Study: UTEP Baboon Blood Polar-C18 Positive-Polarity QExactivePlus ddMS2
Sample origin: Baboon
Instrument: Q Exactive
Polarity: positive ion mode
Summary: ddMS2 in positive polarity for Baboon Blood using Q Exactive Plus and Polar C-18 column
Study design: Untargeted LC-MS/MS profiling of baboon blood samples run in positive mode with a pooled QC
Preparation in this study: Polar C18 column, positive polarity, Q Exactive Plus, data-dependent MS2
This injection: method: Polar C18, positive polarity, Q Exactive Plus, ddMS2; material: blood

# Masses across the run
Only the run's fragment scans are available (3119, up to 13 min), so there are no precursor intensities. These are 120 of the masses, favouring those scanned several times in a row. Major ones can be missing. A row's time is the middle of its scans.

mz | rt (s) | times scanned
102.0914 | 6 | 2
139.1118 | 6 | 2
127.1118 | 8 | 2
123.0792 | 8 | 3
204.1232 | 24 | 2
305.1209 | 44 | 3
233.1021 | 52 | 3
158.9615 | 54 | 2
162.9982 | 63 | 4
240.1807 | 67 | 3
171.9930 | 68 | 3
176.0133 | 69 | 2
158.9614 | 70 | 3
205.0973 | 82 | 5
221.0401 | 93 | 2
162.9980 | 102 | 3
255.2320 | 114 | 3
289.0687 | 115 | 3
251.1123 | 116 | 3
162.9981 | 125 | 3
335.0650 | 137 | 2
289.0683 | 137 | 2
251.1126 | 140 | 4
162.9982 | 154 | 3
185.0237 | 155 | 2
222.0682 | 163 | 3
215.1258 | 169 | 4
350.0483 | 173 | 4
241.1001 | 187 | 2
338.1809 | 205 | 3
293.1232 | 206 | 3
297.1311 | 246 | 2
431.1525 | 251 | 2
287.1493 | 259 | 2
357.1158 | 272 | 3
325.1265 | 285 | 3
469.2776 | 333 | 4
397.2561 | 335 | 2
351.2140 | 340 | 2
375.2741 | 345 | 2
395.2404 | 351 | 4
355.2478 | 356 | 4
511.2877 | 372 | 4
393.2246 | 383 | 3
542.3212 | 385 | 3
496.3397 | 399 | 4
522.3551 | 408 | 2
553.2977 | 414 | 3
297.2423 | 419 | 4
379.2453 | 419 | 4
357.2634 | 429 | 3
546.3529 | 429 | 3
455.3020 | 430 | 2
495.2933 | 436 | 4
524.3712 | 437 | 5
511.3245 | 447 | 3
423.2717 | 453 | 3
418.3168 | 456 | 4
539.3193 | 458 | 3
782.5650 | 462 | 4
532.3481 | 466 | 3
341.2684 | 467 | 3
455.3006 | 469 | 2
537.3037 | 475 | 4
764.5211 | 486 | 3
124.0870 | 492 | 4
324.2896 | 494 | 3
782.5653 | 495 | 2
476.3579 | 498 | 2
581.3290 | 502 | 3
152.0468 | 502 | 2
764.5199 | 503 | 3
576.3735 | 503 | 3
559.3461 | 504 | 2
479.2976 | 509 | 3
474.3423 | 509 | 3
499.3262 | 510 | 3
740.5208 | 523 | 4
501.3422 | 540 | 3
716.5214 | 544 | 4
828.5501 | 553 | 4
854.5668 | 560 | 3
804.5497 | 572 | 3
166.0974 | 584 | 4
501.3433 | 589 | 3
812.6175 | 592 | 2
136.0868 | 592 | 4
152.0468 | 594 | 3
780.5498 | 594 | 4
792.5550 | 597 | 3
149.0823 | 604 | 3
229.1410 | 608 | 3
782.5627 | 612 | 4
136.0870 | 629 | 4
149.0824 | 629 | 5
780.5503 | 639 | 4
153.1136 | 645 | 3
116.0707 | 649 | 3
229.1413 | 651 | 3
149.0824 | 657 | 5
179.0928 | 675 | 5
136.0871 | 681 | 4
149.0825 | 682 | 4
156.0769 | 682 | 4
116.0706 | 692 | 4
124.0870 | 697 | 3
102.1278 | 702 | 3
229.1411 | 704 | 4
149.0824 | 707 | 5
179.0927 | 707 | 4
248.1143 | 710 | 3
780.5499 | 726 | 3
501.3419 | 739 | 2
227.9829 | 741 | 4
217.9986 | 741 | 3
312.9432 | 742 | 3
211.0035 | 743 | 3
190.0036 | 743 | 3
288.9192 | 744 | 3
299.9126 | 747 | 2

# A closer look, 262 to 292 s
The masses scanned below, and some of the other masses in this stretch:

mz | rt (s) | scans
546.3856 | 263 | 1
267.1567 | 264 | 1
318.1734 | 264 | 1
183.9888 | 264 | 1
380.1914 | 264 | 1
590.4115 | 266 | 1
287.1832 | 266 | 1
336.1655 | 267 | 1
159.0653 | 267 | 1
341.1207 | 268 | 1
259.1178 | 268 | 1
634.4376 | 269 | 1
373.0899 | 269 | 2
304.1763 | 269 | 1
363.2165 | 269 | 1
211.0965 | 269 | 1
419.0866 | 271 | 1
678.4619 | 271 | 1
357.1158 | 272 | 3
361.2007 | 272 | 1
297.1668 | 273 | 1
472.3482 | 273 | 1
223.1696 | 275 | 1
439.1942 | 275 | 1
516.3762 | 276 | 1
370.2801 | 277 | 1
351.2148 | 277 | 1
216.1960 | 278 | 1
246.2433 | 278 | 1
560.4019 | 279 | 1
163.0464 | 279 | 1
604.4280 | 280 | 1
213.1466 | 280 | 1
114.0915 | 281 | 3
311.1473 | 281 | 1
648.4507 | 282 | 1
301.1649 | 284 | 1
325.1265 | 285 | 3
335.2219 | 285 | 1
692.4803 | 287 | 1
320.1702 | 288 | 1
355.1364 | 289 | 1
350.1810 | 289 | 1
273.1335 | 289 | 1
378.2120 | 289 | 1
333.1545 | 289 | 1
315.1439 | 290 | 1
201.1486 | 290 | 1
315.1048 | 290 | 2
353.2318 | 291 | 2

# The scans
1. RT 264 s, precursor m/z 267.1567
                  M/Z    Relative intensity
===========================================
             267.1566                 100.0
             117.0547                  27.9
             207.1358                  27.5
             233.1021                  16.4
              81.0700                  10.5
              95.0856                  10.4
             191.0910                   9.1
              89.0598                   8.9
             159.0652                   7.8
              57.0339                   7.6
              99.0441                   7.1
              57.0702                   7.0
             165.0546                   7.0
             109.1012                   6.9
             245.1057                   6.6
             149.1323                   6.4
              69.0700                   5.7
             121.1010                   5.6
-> Precursor loses C2H4O2 to 207.1358. By mass alone: 159.0652 C7H11O4+, 117.0547 C5H9O3+, 95.0856 C7H11+, 89.0598 C4H9O2+, 81.0700 C6H9+.

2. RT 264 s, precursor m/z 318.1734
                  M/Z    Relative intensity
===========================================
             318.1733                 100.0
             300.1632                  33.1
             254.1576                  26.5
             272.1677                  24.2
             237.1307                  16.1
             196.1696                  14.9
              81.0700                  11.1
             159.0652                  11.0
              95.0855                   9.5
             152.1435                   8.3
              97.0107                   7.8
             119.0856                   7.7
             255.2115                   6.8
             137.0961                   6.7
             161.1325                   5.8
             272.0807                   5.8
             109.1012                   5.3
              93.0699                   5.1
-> Assigned product ions: 300.1632 C15H26NO3S+, 272.1677 C14H26NO2S+, 254.1576 C14H24NOS+, 237.1307 C14H21OS+, 196.1696 C12H22NO+, 81.0700 C6H9+. Likely formula C15H27NO4S ([M+H]+, ion C15H28NO4S+). (p = 0.90). Likely class: Carboxylic acids and derivatives.
Candidates for C15H27NO4S [M+H]+, with the chance of each:
  O=C(O)CCCCCCCCCCC1NC(C(=O)O)CS1 (in silico) (0.15)
  O=C(O)CCCCCCCCC=CCNC(CS)C(=O)O (in silico) (0.05)
  not listed (0.80)

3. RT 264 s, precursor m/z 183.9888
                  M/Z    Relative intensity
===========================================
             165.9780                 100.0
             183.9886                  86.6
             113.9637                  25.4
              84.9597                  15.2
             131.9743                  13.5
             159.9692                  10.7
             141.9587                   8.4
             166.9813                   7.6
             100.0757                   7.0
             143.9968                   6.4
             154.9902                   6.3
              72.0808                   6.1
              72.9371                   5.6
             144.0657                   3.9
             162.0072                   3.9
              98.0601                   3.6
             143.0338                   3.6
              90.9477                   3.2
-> Reads as inorganic or metal-containing ion. (p = 0.80)

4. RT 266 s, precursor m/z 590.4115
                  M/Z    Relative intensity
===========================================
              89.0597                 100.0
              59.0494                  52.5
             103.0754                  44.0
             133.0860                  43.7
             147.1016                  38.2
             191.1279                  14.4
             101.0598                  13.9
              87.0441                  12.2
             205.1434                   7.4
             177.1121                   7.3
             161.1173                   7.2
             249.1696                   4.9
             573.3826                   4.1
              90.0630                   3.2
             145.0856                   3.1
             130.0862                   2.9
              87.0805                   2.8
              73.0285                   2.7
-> Likely formula C27H56O12 ([M+NH4]+, ion C27H60NO12+). (p = 0.94) Likely class: Organooxygen compounds.

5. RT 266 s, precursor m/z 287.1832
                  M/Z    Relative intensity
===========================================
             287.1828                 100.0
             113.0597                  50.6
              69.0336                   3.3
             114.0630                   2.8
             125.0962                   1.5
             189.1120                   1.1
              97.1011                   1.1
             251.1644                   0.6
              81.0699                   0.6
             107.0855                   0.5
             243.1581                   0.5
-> By mass alone: 69.0336 C4H5O+. Formula candidates: C13H28NaO5+ 0.16.

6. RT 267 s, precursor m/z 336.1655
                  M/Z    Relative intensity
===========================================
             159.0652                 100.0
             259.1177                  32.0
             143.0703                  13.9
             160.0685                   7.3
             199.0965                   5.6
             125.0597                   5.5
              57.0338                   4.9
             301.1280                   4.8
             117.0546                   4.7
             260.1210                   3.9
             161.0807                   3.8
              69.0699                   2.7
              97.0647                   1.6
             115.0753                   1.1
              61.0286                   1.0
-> Likely formula C14H22O8 ([M+NH4]+, ion C14H26NO8+). (p = 1.00).
Candidates for C14H22O8 [M+NH4]+, with the chance of each:
  CC(=O)OCC(COC(C)=O)OC(=O)CCC(C)CC(=O)O (0.09)
  CC(=O)OCC(COC(C)=O)OC(=O)CCCCCC(=O)O (in silico) (0.08)
  CC(=O)OCC(COC(=O)CCCCCC(=O)O)OC(C)=O (in silico) (0.05)
  not listed (0.78)

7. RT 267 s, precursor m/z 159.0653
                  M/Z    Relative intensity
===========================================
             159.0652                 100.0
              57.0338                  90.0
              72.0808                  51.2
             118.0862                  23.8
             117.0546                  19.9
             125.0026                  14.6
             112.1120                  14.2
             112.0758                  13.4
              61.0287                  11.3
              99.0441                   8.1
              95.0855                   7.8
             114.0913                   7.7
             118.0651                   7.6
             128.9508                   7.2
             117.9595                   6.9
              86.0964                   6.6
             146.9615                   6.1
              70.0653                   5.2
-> The ion is C7H11O4+. Possibly formed in the source. (p = 0.98)

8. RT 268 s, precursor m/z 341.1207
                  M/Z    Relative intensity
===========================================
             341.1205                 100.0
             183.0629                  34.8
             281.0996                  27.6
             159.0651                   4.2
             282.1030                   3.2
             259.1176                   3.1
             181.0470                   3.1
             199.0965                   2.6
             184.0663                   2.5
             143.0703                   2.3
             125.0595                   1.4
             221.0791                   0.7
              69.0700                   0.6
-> Appears at about the same time as scan 6, and together they fit one molecule, C14H22O8, as [M+NH4]+ there and [M+Na]+ here. That would make the ion C14H22NaO8+.
Candidates for C14H22O8 [M+Na]+, with the chance of each:
  CC(=O)OCC(COC(=O)CCCCCC(=O)O)OC(C)=O (in silico) (0.10)
  CC(=O)OCC(COC(C)=O)OC(=O)CCC(C)CC(=O)O (0.07)
  CC(=O)OCC(COC(C)=O)OC(=O)CCCCCC(=O)O (in silico) (0.05)
  not listed (0.78)

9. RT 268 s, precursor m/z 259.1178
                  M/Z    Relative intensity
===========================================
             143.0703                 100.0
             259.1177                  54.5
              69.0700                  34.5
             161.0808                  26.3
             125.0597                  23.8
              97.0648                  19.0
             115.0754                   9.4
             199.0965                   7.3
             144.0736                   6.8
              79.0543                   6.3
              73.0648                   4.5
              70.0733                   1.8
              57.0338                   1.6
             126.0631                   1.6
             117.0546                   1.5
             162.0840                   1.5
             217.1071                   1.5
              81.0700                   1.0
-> The ion is C12H19O6+. (p = 0.92)

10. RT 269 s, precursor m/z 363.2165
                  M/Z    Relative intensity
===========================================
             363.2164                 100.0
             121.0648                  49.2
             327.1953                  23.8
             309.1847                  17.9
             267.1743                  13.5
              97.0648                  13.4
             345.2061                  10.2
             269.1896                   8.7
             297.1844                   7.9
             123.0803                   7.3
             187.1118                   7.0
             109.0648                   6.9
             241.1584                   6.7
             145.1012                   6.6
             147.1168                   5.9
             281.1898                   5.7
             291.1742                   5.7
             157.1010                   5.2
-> Losses: H4O2 (two waters) to 327.1953. [M+H]+, C21H30O5, CC12CCC(=O)C=C1CCC1C2C(O)CC2(C)C1CCC2(O)C(=O)CO, Hydrocortisone [level 2] No standard was run, so an isomer is possible.

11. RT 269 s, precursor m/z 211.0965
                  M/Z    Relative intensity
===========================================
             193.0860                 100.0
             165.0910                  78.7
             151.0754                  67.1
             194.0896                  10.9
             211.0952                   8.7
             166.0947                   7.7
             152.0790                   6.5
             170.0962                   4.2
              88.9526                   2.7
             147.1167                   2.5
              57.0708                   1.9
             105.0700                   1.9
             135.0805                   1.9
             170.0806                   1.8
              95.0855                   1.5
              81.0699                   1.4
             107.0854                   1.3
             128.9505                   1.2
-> Precursor loses H2O to 193.0860, CH2O2 to 165.0910, C2H4O2 to 151.0754. Fragments: 193.0860 C11H13O3+, 165.0910 C10H13O2+, 151.0754 C9H11O2+. [M+H]+ of C11H14O4; a weak lead is 3-(3,5-dimethoxyphenyl)propanoic acid, COc1cc(CCC(=O)O)cc(OC)c1 or something close to it. (p = 0.51).
Candidates for C11H14O4 [M+H]+, with the chance of each:
  3-(3,5-dimethoxyphenyl)propanoic acid, COc1cc(CCC(=O)O)cc(OC)c1 (0.38)
  not listed (0.62)

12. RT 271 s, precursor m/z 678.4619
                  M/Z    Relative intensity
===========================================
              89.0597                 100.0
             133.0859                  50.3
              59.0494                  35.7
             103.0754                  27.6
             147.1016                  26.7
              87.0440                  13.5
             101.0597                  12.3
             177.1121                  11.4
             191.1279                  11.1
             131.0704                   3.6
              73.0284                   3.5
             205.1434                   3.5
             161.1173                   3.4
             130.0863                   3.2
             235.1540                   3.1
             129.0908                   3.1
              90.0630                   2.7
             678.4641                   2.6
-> Likely formula C31H64O14 ([M+NH4]+, ion C31H68NO14+). (p = 0.94) Likely class: Organooxygen compounds.

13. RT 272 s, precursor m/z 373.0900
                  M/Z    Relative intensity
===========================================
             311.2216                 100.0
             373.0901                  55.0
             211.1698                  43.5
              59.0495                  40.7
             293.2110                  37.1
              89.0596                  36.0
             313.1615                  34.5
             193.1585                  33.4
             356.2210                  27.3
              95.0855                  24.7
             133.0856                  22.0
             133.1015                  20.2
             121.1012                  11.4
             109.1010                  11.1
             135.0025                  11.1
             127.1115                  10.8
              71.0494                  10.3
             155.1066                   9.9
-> Best ion formula, uncertain: C17H18NaO8+. A better scan would help confirm this.

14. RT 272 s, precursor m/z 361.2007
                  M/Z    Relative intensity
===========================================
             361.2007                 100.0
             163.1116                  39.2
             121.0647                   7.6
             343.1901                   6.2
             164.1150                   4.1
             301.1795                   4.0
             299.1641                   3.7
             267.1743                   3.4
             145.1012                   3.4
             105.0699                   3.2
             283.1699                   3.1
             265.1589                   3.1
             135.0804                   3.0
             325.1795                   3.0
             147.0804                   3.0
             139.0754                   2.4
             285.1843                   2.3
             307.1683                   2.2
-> The precursor loses H2O (water) to 343.1901. C21H28O5, seen as [M+H]+. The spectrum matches Cortisone, CC12CCC(=O)C=C1CCC1C2C(=O)CC2(C)C1CCC2(O)C(=O)CO (MSI level 2).

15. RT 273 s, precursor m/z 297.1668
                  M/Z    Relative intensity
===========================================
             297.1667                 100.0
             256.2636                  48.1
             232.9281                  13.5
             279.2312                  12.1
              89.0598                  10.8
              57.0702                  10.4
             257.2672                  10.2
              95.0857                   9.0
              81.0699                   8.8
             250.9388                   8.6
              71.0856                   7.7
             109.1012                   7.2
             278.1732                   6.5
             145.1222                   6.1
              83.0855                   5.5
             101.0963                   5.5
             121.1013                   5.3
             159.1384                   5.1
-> By mass alone: 95.0857 C7H11+, 89.0598 C4H9O2+, 81.0699 C6H9+, 71.0856 C5H11+, 57.0702 C4H9+.

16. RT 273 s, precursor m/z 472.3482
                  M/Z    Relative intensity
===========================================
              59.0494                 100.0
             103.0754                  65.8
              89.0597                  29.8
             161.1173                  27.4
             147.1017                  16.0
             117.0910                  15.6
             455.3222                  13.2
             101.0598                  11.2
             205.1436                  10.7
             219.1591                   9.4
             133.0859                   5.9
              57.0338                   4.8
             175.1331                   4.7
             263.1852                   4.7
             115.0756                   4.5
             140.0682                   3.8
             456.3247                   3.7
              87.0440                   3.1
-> Likely formula C22H46O9 ([M+NH4]+, ion C22H50NO9+). (p = 0.91)

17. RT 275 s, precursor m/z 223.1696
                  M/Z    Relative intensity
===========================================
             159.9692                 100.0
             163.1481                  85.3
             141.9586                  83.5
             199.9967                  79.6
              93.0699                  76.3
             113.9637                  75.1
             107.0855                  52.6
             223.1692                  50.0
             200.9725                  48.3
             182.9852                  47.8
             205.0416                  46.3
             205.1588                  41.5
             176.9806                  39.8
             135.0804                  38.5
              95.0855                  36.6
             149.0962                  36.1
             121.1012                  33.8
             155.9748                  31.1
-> Precursor loses H2O to 205.1588, C2H4O2 to 163.1481. Fragment formulas: 163.1481 C12H19+, 107.0855 C8H11+, 93.0699 C7H9+. Best ion formula, uncertain: C14H23O2+. Some main peaks are unassigned, so the spectrum may be mixed.

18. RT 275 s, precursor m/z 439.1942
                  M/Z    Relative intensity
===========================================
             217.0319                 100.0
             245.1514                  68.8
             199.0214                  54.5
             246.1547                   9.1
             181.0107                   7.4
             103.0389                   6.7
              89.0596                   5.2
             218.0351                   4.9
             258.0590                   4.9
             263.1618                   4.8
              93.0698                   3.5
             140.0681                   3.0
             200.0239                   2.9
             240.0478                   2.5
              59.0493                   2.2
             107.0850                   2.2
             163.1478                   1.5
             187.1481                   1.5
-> Peaks explained: 245.1514 C14H22NaO2+, 217.0319 C6H10NaO7+, 199.0214 C6H8NaO6+. Likely formula C20H32O9 ([M+Na]+, ion C20H32NaO9+). (p = 0.97)

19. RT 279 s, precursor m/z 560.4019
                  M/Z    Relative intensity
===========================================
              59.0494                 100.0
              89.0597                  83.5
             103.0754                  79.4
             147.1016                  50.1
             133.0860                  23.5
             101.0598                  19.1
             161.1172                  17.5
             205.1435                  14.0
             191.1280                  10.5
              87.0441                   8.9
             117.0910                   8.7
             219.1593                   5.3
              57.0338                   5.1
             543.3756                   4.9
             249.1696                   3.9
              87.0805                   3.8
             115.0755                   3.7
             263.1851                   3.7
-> Likely formula C26H54O11 ([M+NH4]+, ion C26H58NO11+). (p = 0.96)

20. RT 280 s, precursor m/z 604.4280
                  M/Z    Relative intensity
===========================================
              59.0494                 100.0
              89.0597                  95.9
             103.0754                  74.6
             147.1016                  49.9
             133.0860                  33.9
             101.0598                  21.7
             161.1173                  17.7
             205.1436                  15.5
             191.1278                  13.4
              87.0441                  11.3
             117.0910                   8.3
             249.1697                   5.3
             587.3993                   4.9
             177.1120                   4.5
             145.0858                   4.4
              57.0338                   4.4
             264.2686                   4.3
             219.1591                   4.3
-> Likely formula C28H58O12 ([M+NH4]+, ion C28H62NO12+). (p = 0.94)

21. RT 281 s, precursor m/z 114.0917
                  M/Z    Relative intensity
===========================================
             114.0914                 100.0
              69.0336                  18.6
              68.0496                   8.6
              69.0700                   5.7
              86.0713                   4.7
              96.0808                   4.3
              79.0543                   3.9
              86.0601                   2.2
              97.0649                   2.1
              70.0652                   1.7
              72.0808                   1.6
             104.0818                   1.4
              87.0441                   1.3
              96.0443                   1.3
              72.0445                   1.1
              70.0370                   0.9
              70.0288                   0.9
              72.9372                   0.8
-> Precursor loses H2O to 96.0808, CH3NO to 69.0700, C2H7N to 69.0336, C2H6O to 68.0496. [M+H]+ of C6H11NO; best candidate, uncertain: Caprolactam, OC1=NCCCCC1. (p = 0.60).
Candidates, with the chance of each:
  Caprolactam, OC1=NCCCCC1 as [M+H]+ (0.60)
  Aminocaproic acid, NCCCCCC(=O)O as [M+H-H2O]+ (0.08)
  not listed (0.32)

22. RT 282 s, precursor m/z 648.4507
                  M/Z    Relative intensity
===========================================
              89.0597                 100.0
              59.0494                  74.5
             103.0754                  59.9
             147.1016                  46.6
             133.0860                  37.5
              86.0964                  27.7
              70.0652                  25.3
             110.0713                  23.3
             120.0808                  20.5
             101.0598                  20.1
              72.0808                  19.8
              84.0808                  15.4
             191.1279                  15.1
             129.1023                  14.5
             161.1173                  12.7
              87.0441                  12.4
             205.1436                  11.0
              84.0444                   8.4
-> The ion is C30H66NO13+. (p = 0.93)

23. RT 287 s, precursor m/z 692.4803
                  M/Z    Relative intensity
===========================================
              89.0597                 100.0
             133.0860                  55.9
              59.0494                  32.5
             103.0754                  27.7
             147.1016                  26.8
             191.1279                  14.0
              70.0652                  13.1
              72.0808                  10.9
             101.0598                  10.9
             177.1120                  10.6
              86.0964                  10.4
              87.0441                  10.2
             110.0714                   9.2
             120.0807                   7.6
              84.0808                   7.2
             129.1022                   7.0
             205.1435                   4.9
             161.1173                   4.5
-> Likely formula C32H66O14 ([M+NH4]+, ion C32H70NO14+). (p = 0.70) Likely class: Organooxygen compounds.

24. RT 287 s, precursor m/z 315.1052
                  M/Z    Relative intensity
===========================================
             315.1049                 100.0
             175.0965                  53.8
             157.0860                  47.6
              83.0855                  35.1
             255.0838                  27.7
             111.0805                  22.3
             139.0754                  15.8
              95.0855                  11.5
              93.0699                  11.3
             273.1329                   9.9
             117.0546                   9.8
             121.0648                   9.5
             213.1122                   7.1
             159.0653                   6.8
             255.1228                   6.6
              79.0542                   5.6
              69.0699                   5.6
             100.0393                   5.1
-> Precursor loses C2H4O2 to 255.0838. Likely formula C12H20O8 ([M+Na]+, ion C12H20NaO8+). A better scan would help confirm this. (p = 0.89).
Candidates for C12H20O8 [M+Na]+, with the chance of each:
  [3-(2,3-diacetyloxypropoxy)-2-hydroxypropyl] acetate, CC(=O)OCC(O)COCC(COC(C)=O)OC(C)=O (0.08)
  CC(=O)OCC(COCC(CO)OC(C)=O)OC(C)=O (0.05)
  [2-(2,3-diacetyloxypropoxy)-3-hydroxypropyl] acetate, CC(=O)OCC(CO)OCC(COC(C)=O)OC(C)=O (0.04)
  not listed (0.83)

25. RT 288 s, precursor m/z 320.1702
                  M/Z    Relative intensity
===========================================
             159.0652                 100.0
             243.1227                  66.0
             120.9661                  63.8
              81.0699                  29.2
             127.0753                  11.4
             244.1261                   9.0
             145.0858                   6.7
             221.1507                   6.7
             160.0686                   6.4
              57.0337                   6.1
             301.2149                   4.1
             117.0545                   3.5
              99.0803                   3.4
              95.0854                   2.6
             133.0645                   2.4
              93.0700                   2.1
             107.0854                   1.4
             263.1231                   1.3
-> Likely formula C14H22O7 ([M+NH4]+, ion C14H26NO7+). (p = 0.97)

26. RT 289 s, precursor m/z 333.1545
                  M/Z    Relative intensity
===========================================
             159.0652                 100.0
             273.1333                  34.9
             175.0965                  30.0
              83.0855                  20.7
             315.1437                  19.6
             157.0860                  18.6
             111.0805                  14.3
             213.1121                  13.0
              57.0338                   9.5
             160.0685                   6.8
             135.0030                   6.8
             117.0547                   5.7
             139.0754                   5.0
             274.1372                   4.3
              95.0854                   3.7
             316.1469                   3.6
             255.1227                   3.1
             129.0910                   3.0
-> Precursor loses H2O to 315.1437, C2H4O2 to 273.1333. Assigned product ions: 273.1333 C13H21O6+, 175.0965 C8H15O4+, 159.0652 C7H11O4+. Best ion formula, uncertain: C15H25O8+.

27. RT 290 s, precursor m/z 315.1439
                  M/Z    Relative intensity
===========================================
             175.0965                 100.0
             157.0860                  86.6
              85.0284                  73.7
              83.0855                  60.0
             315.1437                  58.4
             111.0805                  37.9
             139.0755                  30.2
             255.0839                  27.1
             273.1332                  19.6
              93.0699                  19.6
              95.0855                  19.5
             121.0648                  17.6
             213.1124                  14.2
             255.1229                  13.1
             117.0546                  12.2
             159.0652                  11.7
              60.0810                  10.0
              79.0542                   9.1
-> Precursor loses C2H2O to 273.1332, C2H4O2 to 255.1229. Best ion formula, uncertain: C15H23O7+. (p = 0.53)

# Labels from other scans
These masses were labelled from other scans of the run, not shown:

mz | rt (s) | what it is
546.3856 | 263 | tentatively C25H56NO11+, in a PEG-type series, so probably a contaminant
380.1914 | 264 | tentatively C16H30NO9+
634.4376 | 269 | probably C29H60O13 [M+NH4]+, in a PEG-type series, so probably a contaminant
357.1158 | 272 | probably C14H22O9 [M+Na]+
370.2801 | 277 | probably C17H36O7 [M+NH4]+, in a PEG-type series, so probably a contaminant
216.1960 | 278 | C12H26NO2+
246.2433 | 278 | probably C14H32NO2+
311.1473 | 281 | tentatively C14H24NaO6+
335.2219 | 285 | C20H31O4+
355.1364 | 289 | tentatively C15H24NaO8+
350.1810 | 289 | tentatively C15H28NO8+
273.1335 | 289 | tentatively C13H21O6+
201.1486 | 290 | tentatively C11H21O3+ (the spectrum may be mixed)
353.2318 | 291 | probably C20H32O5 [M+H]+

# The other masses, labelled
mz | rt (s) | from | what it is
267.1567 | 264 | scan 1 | unassigned
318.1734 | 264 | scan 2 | probably C15H27NO4S [M+H]+
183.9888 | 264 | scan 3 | probably an inorganic or metal-containing ion
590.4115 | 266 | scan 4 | probably C27H56O12 [M+NH4]+, in a PEG-type series, so probably a contaminant
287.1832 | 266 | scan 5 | unassigned
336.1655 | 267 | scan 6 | probably C14H22O8 [M+NH4]+
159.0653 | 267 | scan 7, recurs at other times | C7H11O4+ (perhaps background, or a peak's tail)
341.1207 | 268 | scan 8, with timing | probably [M+Na]+ of the molecule that gives 336.1655 (C14H22O8)
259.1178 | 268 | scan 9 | C12H19O6+
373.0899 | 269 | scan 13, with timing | tentatively C17H18NaO8+, though it may just be [M+K]+ of the molecule that gives 357.1158 (C14H22O9)
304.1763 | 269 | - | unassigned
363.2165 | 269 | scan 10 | putatively Hydrocortisone, C21H30O5 [M+H]+
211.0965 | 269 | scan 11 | tentatively 3-(3,5-dimethoxyphenyl)propanoic acid or an isomer, C11H14O4 [M+H]+
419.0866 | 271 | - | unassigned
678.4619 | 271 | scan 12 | probably C31H64O14 [M+NH4]+, in a PEG-type series, so probably a contaminant
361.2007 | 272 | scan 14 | putatively Cortisone, C21H28O5 [M+H]+
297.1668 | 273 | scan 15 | unassigned
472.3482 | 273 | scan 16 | probably C22H46O9 [M+NH4]+
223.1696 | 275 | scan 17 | tentatively C14H23O2+ (the spectrum may be mixed)
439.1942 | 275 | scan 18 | probably C20H32O9 [M+Na]+
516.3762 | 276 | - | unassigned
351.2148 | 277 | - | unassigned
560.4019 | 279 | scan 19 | probably C26H54O11 [M+NH4]+
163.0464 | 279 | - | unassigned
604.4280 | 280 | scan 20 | probably C28H58O12 [M+NH4]+
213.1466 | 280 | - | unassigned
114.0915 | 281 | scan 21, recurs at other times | tentatively Caprolactam, C6H11NO [M+H]+, usually a lab contaminant (perhaps background, or a peak's tail)
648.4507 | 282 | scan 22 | C30H66NO13+
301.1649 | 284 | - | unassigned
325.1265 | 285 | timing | probably [M+Na]+ of the molecule that gives 320.1702 (C14H22O7)
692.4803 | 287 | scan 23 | probably C32H66O14 [M+NH4]+
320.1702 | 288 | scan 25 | probably C14H22O7 [M+NH4]+
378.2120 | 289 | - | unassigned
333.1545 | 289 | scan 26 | tentatively C15H25O8+
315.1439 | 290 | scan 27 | tentatively C15H23O7+
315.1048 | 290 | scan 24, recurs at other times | probably C12H20O8 [M+Na]+ (perhaps background, or a peak's tail)

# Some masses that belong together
- At 267 s, 2 masses probably come from one molecule, C14H22O8: 336.1655 [M+NH4]+ and 341.1207 [M+Na]+.
- At 288 s, 2 masses probably come from one molecule, C14H22O7: 320.1702 [M+NH4]+ and 325.1265 [M+Na]+.